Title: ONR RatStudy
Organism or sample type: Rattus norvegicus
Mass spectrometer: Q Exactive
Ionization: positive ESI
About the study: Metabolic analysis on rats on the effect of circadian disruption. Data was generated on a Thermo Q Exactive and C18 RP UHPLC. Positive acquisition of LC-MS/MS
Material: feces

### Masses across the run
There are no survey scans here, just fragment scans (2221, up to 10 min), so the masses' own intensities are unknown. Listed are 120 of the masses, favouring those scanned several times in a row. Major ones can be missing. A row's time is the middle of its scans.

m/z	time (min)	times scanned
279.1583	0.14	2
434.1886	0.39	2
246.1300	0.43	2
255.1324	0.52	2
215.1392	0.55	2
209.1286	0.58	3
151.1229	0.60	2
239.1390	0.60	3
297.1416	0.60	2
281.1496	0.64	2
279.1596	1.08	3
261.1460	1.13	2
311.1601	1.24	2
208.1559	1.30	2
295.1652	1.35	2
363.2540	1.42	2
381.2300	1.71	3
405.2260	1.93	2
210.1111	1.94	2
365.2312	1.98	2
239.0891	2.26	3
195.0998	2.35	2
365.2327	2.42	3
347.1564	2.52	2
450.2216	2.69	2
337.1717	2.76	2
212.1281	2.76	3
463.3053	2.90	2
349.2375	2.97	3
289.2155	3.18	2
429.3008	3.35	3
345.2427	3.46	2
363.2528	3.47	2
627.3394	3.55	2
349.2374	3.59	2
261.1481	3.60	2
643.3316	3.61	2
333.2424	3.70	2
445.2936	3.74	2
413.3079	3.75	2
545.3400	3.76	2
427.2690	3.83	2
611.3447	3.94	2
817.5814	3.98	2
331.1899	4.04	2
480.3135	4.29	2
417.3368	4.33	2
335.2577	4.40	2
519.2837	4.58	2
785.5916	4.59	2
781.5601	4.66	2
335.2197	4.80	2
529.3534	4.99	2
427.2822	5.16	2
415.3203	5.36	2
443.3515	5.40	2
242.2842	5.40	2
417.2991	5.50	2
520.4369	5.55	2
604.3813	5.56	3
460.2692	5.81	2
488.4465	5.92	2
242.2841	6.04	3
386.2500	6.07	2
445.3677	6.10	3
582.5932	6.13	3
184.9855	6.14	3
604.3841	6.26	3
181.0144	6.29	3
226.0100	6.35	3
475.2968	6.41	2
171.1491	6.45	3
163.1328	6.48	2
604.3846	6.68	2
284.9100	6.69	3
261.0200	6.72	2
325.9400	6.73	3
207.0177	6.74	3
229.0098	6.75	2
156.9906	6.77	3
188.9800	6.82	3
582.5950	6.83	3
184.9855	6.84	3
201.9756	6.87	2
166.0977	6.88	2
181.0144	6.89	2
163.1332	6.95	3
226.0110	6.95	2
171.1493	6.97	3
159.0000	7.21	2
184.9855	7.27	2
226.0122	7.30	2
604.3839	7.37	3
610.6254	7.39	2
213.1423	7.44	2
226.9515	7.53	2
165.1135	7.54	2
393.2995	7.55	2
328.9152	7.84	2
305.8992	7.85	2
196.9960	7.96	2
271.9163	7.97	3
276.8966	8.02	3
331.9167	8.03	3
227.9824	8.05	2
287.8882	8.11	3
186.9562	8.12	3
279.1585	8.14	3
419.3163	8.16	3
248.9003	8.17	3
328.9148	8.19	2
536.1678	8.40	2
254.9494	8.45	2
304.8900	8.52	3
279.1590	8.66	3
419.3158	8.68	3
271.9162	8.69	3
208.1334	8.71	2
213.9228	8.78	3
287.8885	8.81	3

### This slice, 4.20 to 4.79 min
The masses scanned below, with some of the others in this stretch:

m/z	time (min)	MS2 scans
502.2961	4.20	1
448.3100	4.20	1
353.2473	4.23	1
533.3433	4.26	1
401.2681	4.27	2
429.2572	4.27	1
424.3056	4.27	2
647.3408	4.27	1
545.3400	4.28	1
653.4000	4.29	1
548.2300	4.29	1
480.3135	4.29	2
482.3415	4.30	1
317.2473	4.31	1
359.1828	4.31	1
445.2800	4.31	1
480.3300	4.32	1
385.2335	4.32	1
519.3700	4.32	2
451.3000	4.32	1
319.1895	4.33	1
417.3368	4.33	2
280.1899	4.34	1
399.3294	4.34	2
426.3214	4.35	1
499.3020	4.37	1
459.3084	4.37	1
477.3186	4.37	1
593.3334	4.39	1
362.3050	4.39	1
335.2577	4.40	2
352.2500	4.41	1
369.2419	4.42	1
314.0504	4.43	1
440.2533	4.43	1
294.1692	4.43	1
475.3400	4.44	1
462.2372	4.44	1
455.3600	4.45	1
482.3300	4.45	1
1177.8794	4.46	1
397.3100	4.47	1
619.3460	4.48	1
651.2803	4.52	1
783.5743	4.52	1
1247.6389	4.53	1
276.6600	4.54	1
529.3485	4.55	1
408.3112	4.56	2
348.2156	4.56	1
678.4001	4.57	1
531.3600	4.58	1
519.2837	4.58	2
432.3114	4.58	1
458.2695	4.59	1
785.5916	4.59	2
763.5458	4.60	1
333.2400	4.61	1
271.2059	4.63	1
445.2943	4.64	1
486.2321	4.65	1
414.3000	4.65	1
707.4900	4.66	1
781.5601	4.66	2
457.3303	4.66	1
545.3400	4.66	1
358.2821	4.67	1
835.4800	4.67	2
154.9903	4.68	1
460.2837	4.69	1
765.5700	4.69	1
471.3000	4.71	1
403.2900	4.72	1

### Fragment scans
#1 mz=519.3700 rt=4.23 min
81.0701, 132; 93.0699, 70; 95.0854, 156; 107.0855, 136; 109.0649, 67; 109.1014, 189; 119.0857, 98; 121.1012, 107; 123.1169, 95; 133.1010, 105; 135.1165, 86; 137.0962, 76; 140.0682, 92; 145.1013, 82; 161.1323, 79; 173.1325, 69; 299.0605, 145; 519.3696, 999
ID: Low-mass fragments fit 173.1325 C13H17+, 161.1323 C12H17+, 145.1013 C11H13+, 135.1165 C10H15+, 133.1010 C10H13+, 123.1169 C9H15+, 119.0857 C9H11+, 109.1014 C8H13+, 107.0855 C8H11+, 95.0854 C7H11+, 93.0699 C7H9+, 81.0701 C6H9+. Formula: undetermined. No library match.

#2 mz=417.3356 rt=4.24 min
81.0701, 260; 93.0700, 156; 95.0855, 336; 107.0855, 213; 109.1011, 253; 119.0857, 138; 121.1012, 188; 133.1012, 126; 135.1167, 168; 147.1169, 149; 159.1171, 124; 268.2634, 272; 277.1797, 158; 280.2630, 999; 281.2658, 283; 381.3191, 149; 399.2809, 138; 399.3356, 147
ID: Likely formula C27H44O3 ([M+H]+, ion C27H45O3+). Estimated probability 0.75.
Assigned peaks:
  81.0701: C6H9+
  93.0700: C7H9+
  95.0855: C7H11+
  107.0855: C8H11+
  109.1011: C8H13+
  119.0857: C9H11+
  133.1012: C10H13+
  135.1167: C10H15+
  147.1169: C11H15+
  159.1171: C12H15+
  277.1797: C17H25O3+
Ranked candidates for C27H44O3 [M+H]+:
  0.11 Secalciferol, C=C1CCC(O)CC1=CC=C1CCCC2(C)C1CCC2C(C)CCC(O)C(C)(C)O
  0.07 C=C1CCC(O)CC1=CC=C1CCCC2(C)C1CCC2C(C)CCCC(C)(O)CO
  0.06 Calcitriol, C=C1C(=CC=C2CCCC3(C)C2CCC3C(C)CCCC(C)(C)O)CC(O)CC1O
  0.03 Tacalcitol, C=C1C(=CC=C2CCCC3(C)C2CCC3C(C)CCC(O)C(C)C)CC(O)CC1O
  0.73 not listed

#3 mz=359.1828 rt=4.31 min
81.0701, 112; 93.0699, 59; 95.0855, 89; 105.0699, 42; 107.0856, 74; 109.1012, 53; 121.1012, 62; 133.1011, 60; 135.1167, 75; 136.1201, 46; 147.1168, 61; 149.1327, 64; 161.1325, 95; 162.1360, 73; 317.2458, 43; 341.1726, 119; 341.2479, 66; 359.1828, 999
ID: Best ion formula, uncertain: C19H28NaO5+. Estimated probability 0.55.
Assigned peaks:
  81.0701: C6H9+
  93.0699: C7H9+
  95.0855: C7H11+
  105.0699: C8H9+
  107.0856: C8H11+
  109.1012: C8H13+
  133.1011: C10H13+
  135.1167: C10H15+
  147.1168: C11H15+
  149.1327: C11H17+
  161.1325: C12H17+
  341.1726: C19H26NaO4+ (loss of H2O)
  359.1828: C19H28NaO5+ (precursor)

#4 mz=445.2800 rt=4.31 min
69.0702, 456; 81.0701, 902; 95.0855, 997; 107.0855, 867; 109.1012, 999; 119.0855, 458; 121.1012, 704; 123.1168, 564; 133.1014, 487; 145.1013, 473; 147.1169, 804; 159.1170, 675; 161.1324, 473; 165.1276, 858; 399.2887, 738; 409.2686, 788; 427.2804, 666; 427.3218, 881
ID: Low-mass fragments fit 161.1324 C12H17+, 159.1170 C12H15+, 147.1169 C11H15+, 145.1013 C11H13+, 133.1014 C10H13+, 123.1168 C9H15+, 119.0855 C9H11+, 109.1012 C8H13+, 107.0855 C8H11+, 95.0855 C7H11+, 81.0701 C6H9+, 69.0702 C5H9+. Candidate ion formulas, none certain: C23H41O8+, score 0.27. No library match.

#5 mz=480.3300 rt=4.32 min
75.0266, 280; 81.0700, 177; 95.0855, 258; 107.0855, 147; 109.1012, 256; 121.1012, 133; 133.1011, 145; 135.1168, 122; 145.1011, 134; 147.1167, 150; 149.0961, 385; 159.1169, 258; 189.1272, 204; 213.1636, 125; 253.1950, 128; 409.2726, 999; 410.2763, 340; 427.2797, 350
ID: Likely formula C27H42O6 ([M+NH4]+, ion C27H46NO6+). A better scan would help confirm this. Estimated probability 0.83.
Assigned peaks:
  81.0700: C6H9+
  95.0855: C7H11+
  107.0855: C8H11+
  109.1012: C8H13+
  133.1011: C10H13+
  135.1168: C10H15+
  145.1011: C11H13+
  147.1167: C11H15+
  149.0961: C10H13O+
  159.1169: C12H15+
  189.1272: C13H17O+
  213.1636: C16H21+
  253.1950: C19H25+
  409.2726: C27H37O3+

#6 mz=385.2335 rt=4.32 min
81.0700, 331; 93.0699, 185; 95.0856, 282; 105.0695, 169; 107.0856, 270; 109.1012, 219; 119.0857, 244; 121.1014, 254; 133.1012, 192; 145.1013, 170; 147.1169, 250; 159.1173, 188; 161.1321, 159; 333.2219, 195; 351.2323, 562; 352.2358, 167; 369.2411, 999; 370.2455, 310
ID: Low-mass fragments fit 161.1321 C12H17+, 159.1173 C12H15+, 147.1169 C11H15+, 145.1013 C11H13+, 133.1012 C10H13+, 119.0857 C9H11+, 109.1012 C8H13+, 107.0856 C8H11+, 105.0695 C8H9+, 95.0856 C7H11+, 93.0699 C7H9+, 81.0700 C6H9+. Formula: undetermined. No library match.

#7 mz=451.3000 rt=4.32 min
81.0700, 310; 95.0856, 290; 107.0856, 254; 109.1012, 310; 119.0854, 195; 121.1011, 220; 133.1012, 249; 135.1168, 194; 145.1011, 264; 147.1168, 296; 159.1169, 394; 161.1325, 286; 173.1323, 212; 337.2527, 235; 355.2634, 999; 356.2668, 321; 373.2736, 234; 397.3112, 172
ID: Low-mass fragments fit 173.1323 C13H17+, 161.1325 C12H17+, 159.1169 C12H15+, 147.1168 C11H15+, 145.1011 C11H13+, 135.1168 C10H15+, 133.1012 C10H13+, 119.0854 C9H11+, 109.1012 C8H13+, 107.0856 C8H11+, 95.0856 C7H11+, 81.0700 C6H9+. Formula: undetermined. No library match.

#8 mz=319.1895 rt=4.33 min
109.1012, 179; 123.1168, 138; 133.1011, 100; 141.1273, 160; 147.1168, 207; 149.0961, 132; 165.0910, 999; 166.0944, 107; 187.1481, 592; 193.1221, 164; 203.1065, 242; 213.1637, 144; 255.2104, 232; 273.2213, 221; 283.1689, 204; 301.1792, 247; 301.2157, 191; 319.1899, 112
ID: Best ion formula, uncertain: C19H27O4+. Estimated probability 0.82.
Assigned peaks:
  109.1012: C8H13+
  123.1168: C9H15+
  133.1011: C10H13+
  141.1273: C9H17O+
  147.1168: C11H15+
  149.0961: C10H13O+
  165.0910: C10H13O2+
  187.1481: C14H19+
  193.1221: C12H17O2+
  203.1065: C13H15O2+
  213.1637: C16H21+
  283.1689: C19H23O2+ (loss of 2 H2O)
  301.1792: C19H25O3+ (loss of H2O)
  319.1899: C19H27O4+ (precursor)

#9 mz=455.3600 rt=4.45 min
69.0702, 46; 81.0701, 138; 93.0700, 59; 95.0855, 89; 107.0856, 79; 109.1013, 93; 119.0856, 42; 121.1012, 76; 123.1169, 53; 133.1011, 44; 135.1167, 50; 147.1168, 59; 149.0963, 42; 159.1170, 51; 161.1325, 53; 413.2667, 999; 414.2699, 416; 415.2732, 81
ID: Low-mass fragments fit 161.1325 C12H17+, 159.1170 C12H15+, 147.1168 C11H15+, 135.1167 C10H15+, 123.1169 C9H15+, 109.1013 C8H13+, 107.0856 C8H11+, 95.0855 C7H11+, 93.0700 C7H9+, 81.0701 C6H9+. Formula: undetermined. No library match.

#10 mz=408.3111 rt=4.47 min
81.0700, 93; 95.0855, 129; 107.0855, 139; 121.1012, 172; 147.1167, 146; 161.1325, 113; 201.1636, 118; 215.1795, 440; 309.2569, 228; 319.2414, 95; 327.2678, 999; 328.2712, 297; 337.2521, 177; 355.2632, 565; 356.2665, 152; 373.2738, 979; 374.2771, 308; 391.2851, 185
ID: Tentatively 12-Ketolithocholic acid, CC(CCC(=O)O)C1CCC2C3CCC4CC(O)CCC4(C)C3CC(=O)C12C (C24H38O4, [M+NH4]+). Estimated probability 0.55.
Assigned peaks:
  81.0700: C6H9+
  95.0855: C7H11+
  107.0855: C8H11+
  147.1167: C11H15+
  161.1325: C12H17+
  201.1636: C15H21+
  215.1795: C16H23+
  309.2569: C23H33+
  319.2414: C24H31+
  327.2678: C23H35O+
  337.2521: C24H33O+
  355.2632: C24H35O2+ (loss of 2 H2O + NH3)
  373.2738: C24H37O3+ (loss of H2O + NH3)
  391.2851: C24H39O4+ (loss of NH3)
Ranked candidates for C24H38O4 [M+NH4]+:
  0.55 12-Ketolithocholic acid, CC(CCC(=O)O)C1CCC2C3CCC4CC(O)CCC4(C)C3CC(=O)C12C
  0.07 7beta-Hydroxy-12-oxo-5beta-cholan-24-oic Acid, CC(CCC(=O)O)C1CCC2C3C(O)CC4CCCCC4(C)C3CC(=O)C12C
  0.06 3a,7k-chenodeoxy-cholic-acid, CC(CCC(=O)O)C1CCC2C3C(=O)CC4CC(O)CCC4(C)C3CCC12C
  0.32 not listed

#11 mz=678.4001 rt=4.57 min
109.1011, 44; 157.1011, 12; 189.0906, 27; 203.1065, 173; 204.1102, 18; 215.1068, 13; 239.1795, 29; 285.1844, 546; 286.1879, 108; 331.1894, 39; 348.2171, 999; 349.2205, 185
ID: Likely formula C20H26O4 ([2M+NH4]+, ion C40H56NO8+). Estimated probability 0.90. Likely class: Prenol lipids. Another ion of the same compound would help confirm this.
Assigned peaks:
  109.1011: C8H13+
  203.1065: C13H15O2+
  285.1844: C19H25O2+
  348.2171: C20H30NO4+

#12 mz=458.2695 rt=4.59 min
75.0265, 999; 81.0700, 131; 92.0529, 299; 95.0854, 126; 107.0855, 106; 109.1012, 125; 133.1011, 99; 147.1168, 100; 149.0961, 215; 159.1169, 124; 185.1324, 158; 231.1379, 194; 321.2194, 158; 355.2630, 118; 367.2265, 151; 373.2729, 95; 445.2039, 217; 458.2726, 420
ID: Low-mass fragments fit 159.1169 C12H15+, 147.1168 C11H15+, 133.1011 C10H13+, 109.1012 C8H13+, 107.0855 C8H11+, 95.0854 C7H11+, 81.0700 C6H9+. Formula: undetermined. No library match.

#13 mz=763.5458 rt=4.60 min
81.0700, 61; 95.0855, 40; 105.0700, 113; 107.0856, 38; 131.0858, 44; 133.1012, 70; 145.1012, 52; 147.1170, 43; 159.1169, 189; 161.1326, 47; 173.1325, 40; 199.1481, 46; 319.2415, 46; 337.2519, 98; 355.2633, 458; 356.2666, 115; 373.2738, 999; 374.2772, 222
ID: Best formula C48H74O7 as [M+H]+; not identified further.
Assigned peaks:
  81.0700: C6H9+
  95.0855: C7H11+
  105.0700: C8H9+
  131.0858: C10H11+
  133.1012: C10H13+
  145.1012: C11H13+
  147.1170: C11H15+
  159.1169: C12H15+
  161.1326: C12H17+
  173.1325: C13H17+
  199.1481: C15H19+
  319.2415: C24H31+
  337.2519: C24H33O+
  355.2633: C24H35O2+
  373.2738: C24H37O3+

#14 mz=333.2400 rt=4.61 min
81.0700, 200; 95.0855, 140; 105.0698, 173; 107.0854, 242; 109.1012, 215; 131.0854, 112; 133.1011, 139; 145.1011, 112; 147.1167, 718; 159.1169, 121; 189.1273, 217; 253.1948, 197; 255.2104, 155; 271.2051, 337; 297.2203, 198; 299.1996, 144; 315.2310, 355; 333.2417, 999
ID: Likely formula C21H32O3 ([M+H]+, ion C21H33O3+). Estimated probability 0.85. Likely class: Steroids and steroid derivatives.
Assigned peaks:
  81.0700: C6H9+
  95.0855: C7H11+
  105.0698: C8H9+
  107.0854: C8H11+
  109.1012: C8H13+
  131.0854: C10H11+
  133.1011: C10H13+
  145.1011: C11H13+
  147.1167: C11H15+
  159.1169: C12H15+
  189.1273: C13H17O+
  253.1948: C19H25+
  255.2104: C19H27+ (loss of C2H6O3)
  271.2051: C19H27O+ (loss of C2H6O2)
  297.2203: C21H29O+ (loss of 2 H2O)
  299.1996: C20H27O2+
  315.2310: C21H31O2+ (loss of H2O)
  333.2417: C21H33O3+ (precursor)

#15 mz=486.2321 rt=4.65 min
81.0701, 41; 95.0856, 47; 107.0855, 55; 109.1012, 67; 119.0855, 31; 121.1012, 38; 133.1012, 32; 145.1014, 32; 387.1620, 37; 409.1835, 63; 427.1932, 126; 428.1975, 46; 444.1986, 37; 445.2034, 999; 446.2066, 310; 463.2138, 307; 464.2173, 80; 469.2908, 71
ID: Low-mass fragments fit 109.1012 C8H13+, 107.0855 C8H11+. Formula: undetermined. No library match.

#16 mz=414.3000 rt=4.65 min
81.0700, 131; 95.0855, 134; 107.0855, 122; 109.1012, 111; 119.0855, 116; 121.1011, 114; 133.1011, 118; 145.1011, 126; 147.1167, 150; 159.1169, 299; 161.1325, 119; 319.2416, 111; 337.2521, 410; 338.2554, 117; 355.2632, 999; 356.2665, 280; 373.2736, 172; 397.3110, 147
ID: Tentatively Glycoursodeoxycholic acid, CC(CCC(=O)NCC(=O)O)C1CCC2C3C(O)CC4CC(O)CCC4(C)C3CCC12C or a related isomer (C26H43NO5, [M+H-2H2O]+). A better scan would help confirm this. Estimated probability 0.64.
Assigned peaks:
  81.0700: C6H9+
  95.0855: C7H11+
  107.0855: C8H11+
  109.1012: C8H13+
  119.0855: C9H11+
  133.1011: C10H13+
  145.1011: C11H13+
  147.1167: C11H15+
  159.1169: C12H15+
  161.1325: C12H17+
  319.2416: C24H31+
  337.2521: C24H33O+ (loss of C2H7NO2)
  355.2632: C24H35O2+ (loss of C2H5NO)
  373.2736: C24H37O3+ (loss of C2H3N)
Ranked candidates:
  0.18 Glycoursodeoxycholic acid, CC(CCC(=O)NCC(=O)O)C1CCC2C3C(O)CC4CC(O)CCC4(C)C3CCC12C as [M+H-2H2O]+
  0.08 Glycohyodeoxycholic acid, CC(CCC(=O)NCC(=O)O)C1CCC2C3CC(O)C4CC(O)CCC4(C)C3CCC12C as [M+H-2H2O]+
  0.06 CC(CCC(=O)O)C1CCC2C3C(O)CC4CC(OC(=O)CN)CCC4(C)C3CCC12C as [M+H-2H2O]+
  0.04 CC(CCC(=O)NCC(=O)O)C1CCC2C3CC=C4CC(O)CCC4(C)C3CCC12C as [M+H-H2O]+
  0.64 not listed

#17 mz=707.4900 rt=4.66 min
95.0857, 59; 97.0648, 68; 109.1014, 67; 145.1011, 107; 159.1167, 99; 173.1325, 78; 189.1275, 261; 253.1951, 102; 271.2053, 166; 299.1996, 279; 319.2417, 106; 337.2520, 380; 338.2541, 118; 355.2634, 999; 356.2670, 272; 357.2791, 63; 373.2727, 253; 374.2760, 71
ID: Low-mass fragments fit 173.1325 C13H17+, 159.1167 C12H15+, 145.1011 C11H13+, 109.1014 C8H13+, 95.0857 C7H11+. Formula: undetermined. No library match.

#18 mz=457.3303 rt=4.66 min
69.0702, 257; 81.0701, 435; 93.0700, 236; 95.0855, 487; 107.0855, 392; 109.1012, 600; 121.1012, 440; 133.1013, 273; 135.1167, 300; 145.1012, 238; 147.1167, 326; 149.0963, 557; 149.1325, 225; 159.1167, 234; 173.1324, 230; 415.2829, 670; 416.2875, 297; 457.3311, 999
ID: Best ion formula, uncertain: C29H45O4+. May be an in-source fragment. Estimated probability 0.65.
Assigned peaks:
  69.0702: C5H9+
  81.0701: C6H9+
  93.0700: C7H9+
  95.0855: C7H11+
  107.0855: C8H11+
  109.1012: C8H13+
  133.1013: C10H13+
  135.1167: C10H15+
  145.1012: C11H13+
  147.1167: C11H15+
  149.0963: C10H13O+
  149.1325: C11H17+
  159.1167: C12H15+
  173.1324: C13H17+
  415.2829: C26H39O4+ (loss of C3H6)
  457.3311: C29H45O4+ (precursor)

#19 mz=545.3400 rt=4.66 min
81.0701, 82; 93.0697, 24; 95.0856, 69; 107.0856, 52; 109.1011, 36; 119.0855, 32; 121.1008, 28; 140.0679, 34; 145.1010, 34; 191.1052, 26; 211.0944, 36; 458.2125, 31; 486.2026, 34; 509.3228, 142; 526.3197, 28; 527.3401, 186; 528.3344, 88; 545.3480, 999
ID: Low-mass fragments fit 145.1010 C11H13+, 119.0855 C9H11+, 109.1011 C8H13+, 107.0856 C8H11+, 95.0856 C7H11+, 93.0697 C7H9+, 81.0701 C6H9+. Formula: undetermined. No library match.

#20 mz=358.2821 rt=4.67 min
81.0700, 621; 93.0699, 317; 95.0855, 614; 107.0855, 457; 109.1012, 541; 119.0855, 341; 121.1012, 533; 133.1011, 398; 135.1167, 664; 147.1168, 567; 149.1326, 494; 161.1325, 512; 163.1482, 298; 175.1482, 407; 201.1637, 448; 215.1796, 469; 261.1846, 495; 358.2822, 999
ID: Low-mass fragments fit 163.1482 C12H19+, 161.1325 C12H17+, 149.1326 C11H17+, 147.1168 C11H15+, 135.1167 C10H15+, 133.1011 C10H13+, 119.0855 C9H11+, 109.1012 C8H13+, 107.0855 C8H11+, 95.0855 C7H11+, 93.0699 C7H9+, 81.0700 C6H9+. Formula: undetermined. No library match.

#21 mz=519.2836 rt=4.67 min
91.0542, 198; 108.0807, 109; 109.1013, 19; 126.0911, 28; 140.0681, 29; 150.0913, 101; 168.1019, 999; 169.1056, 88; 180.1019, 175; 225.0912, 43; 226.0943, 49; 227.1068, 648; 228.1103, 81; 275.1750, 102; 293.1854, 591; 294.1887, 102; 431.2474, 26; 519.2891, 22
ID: Low-mass fragments fit 108.0807 C7H10N+, 91.0542 C7H7+. Possible markers: 91.0542 (benzyl or tropylium). Formula: undetermined. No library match.

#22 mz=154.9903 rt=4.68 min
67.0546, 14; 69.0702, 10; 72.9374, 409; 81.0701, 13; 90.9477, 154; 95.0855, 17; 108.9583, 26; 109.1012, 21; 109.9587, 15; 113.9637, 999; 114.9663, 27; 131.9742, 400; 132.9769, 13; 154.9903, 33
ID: Likely inorganic or metal-containing ion. Estimated probability 0.80.

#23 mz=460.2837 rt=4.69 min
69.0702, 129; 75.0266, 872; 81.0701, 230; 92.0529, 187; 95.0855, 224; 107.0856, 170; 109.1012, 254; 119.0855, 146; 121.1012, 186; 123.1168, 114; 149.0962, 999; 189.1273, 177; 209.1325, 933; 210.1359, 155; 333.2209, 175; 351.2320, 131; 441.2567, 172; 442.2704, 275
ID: Low-mass fragments fit 123.1168 C9H15+, 119.0855 C9H11+, 109.1012 C8H13+, 107.0856 C8H11+, 95.0855 C7H11+, 81.0701 C6H9+, 69.0702 C5H9+. Candidate ion formulas, none certain: C22H42N3O5S+, score 0.15. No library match.

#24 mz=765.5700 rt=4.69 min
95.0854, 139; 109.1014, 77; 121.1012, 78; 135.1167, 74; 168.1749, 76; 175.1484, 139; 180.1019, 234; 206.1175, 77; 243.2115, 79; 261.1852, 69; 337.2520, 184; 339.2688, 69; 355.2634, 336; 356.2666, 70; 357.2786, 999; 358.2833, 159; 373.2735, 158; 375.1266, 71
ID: Tentatively CC(CCC(=O)OC1CCC2(C)C(C1)CC(O)C1C2CCC2(C)C(C(C)CCC(=O)O)CCC12)C1CCC2C3C(=O)CC4CC(O)CCC4(C)C3CCC12C or a related isomer (C48H76O7, [M+H]+). Estimated probability 0.52.
Assigned peaks:
  95.0854: C7H11+
  109.1014: C8H13+
  135.1167: C10H15+
  175.1484: C13H19+
  243.2115: C18H27+
  261.1852: C17H25O2+
  337.2520: C24H33O+
  339.2688: C24H35O+
  355.2634: C24H35O2+
  357.2786: C24H37O2+
  373.2735: C24H37O3+
Ranked candidates:
  0.27 CC(CCC(=O)OC1CCC2(C)C(C1)CC(O)C1C2CCC2(C)C(C(C)CCC(=O)O)CCC12)C1CCC2C3C(=O)CC4CC(O)CCC4(C)C3CCC12C as [M+H]+
  0.09 CC(CCC(=O)O)C1CCC2C3C(O)CC4CC(OC(=O)CCC(C)C5CCC6C7C(O)CC8CC(O)CCC8(C)C7CC(O)C56C)CCC4(C)C3CCC12C as [M+H-H2O]+
  0.05 CC(CCC(=O)OC1CCC2(C)C(CCC3C2CC(O)C2(C)C(C(C)CCC(=O)O)CCC32)C1)C1CCC2C3CCC4CC(O)CCC4(C)C3CC(=O)C12C as [M+H]+
  0.59 not listed

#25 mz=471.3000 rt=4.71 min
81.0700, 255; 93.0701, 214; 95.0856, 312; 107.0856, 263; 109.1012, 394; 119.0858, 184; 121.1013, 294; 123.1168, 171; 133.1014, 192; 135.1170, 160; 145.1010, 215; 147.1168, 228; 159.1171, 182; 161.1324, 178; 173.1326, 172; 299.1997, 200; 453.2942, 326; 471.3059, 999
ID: Low-mass fragments fit 173.1326 C13H17+, 161.1324 C12H17+, 159.1171 C12H15+, 147.1168 C11H15+, 145.1010 C11H13+, 135.1170 C10H15+, 133.1014 C10H13+, 123.1168 C9H15+, 119.0858 C9H11+, 109.1012 C8H13+, 107.0856 C8H11+, 95.0856 C7H11+, 93.0701 C7H9+, 81.0700 C6H9+. Formula: undetermined. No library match.

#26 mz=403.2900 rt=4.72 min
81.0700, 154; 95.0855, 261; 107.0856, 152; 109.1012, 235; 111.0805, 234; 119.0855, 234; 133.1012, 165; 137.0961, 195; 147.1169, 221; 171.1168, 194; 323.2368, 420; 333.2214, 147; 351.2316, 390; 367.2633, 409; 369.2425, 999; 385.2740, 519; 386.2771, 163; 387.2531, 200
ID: Low-mass fragments fit 171.1168 C13H15+, 147.1169 C11H15+, 133.1012 C10H13+, 119.0855 C9H11+, 109.1012 C8H13+, 107.0856 C8H11+, 95.0855 C7H11+, 81.0700 C6H9+. Formula: undetermined. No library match.

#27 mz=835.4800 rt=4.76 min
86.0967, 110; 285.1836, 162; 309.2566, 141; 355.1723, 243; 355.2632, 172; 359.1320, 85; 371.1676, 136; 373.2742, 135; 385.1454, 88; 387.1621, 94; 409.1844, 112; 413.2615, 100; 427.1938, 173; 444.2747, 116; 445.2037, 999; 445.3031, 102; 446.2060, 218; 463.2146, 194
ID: Low-mass fragments fit 86.0967 C5H12N+. Formula: undetermined. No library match.

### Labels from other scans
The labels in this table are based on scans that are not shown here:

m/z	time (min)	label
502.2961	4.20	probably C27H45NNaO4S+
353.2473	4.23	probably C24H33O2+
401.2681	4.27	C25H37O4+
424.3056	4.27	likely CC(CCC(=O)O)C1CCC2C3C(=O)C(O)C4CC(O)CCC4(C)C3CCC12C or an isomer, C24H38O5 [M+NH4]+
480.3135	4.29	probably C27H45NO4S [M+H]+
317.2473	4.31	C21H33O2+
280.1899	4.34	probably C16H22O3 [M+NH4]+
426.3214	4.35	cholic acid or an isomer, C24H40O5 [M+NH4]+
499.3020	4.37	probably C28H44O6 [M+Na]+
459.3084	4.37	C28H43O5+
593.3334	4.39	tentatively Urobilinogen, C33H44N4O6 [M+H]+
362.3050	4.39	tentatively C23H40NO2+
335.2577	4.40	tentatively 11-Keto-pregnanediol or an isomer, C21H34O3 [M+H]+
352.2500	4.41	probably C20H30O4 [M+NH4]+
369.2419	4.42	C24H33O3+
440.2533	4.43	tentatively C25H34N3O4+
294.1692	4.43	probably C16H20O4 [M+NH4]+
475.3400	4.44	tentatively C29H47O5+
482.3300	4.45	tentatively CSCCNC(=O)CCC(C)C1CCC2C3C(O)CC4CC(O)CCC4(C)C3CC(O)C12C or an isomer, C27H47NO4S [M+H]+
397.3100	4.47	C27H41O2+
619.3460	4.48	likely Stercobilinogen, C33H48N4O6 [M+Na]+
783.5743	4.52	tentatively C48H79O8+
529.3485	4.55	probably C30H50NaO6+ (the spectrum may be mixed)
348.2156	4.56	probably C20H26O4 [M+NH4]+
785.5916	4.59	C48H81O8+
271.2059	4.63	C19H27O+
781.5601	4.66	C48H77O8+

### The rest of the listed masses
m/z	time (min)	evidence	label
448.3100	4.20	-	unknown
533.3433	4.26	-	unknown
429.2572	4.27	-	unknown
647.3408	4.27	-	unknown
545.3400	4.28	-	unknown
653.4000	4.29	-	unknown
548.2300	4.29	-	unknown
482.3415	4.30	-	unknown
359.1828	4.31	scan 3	tentatively C19H28NaO5+
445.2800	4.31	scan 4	unknown
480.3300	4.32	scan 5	probably C27H42O6 [M+NH4]+
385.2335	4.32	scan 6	unknown
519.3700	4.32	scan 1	unknown
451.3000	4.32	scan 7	unknown
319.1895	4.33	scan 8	tentatively C19H27O4+
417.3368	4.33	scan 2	probably C27H44O3 [M+H]+
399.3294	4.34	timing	probably [M+H-H2O]+ of the molecule that gives 417.3368 (C27H44O3)
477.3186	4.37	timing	probably [M+H]+ of the molecule that gives 499.3020 (C28H44O6)
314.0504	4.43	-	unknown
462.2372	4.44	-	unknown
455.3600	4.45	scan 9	unknown
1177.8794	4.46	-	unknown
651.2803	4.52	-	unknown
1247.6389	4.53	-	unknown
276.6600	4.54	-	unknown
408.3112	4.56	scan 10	tentatively 12-Ketolithocholic acid, C24H38O4 [M+NH4]+
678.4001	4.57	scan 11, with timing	probably [2M+NH4]+ of the molecule that gives 348.2156 (C20H26O4)
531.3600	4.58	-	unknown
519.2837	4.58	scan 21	unknown
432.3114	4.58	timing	probably [M+H-H2O]+ of the molecule that gives 414.3000 (tentatively Glycoursodeoxycholic acid or an isomer)
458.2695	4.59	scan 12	unknown
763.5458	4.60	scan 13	probably C48H74O7 [M+H]+
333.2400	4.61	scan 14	probably C21H32O3 [M+H]+
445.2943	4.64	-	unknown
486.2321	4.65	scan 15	unknown
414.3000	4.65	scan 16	tentatively Glycoursodeoxycholic acid or an isomer, C26H43NO5 [M+H-2H2O]+
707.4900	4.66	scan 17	unknown
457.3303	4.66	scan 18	tentatively C29H45O4+
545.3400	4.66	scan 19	unknown
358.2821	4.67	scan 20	unknown
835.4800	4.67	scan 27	unknown
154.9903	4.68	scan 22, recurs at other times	probably an inorganic or metal-containing ion (perhaps background, or a peak's tail)
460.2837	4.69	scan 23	unknown
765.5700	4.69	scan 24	tentatively CC(CCC(=O)OC1CCC2(C)C(C1)CC(O)C1C2CCC2(C)C(C(C)CCC(=O)O)CCC12)C1CCC2C3C(=O)CC4CC(O)CCC4(C)C3CCC12C or an isomer, C48H76O7 [M+H]+
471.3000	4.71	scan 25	unknown
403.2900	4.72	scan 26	unknown

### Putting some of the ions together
- At 4.33 min, 2 masses probably come from one molecule, C27H44O3: 417.3368 [M+H]+ and 399.3294 [M+H-H2O]+.
- At 4.37 min, 2 masses probably come from one molecule, C28H44O6: 499.3020 [M+Na]+ and 477.3186 [M+H]+.
- At 4.56 min, 2 masses probably come from one molecule, C20H26O4: 348.2156 [M+NH4]+ and 678.4001 [2M+NH4]+.
- At 4.65 min, 2 masses probably come from one molecule, tentatively Glycoursodeoxycholic acid or an isomer (C26H43NO5): 414.3000 [M+H-2H2O]+ and 432.3114 [M+H-H2O]+.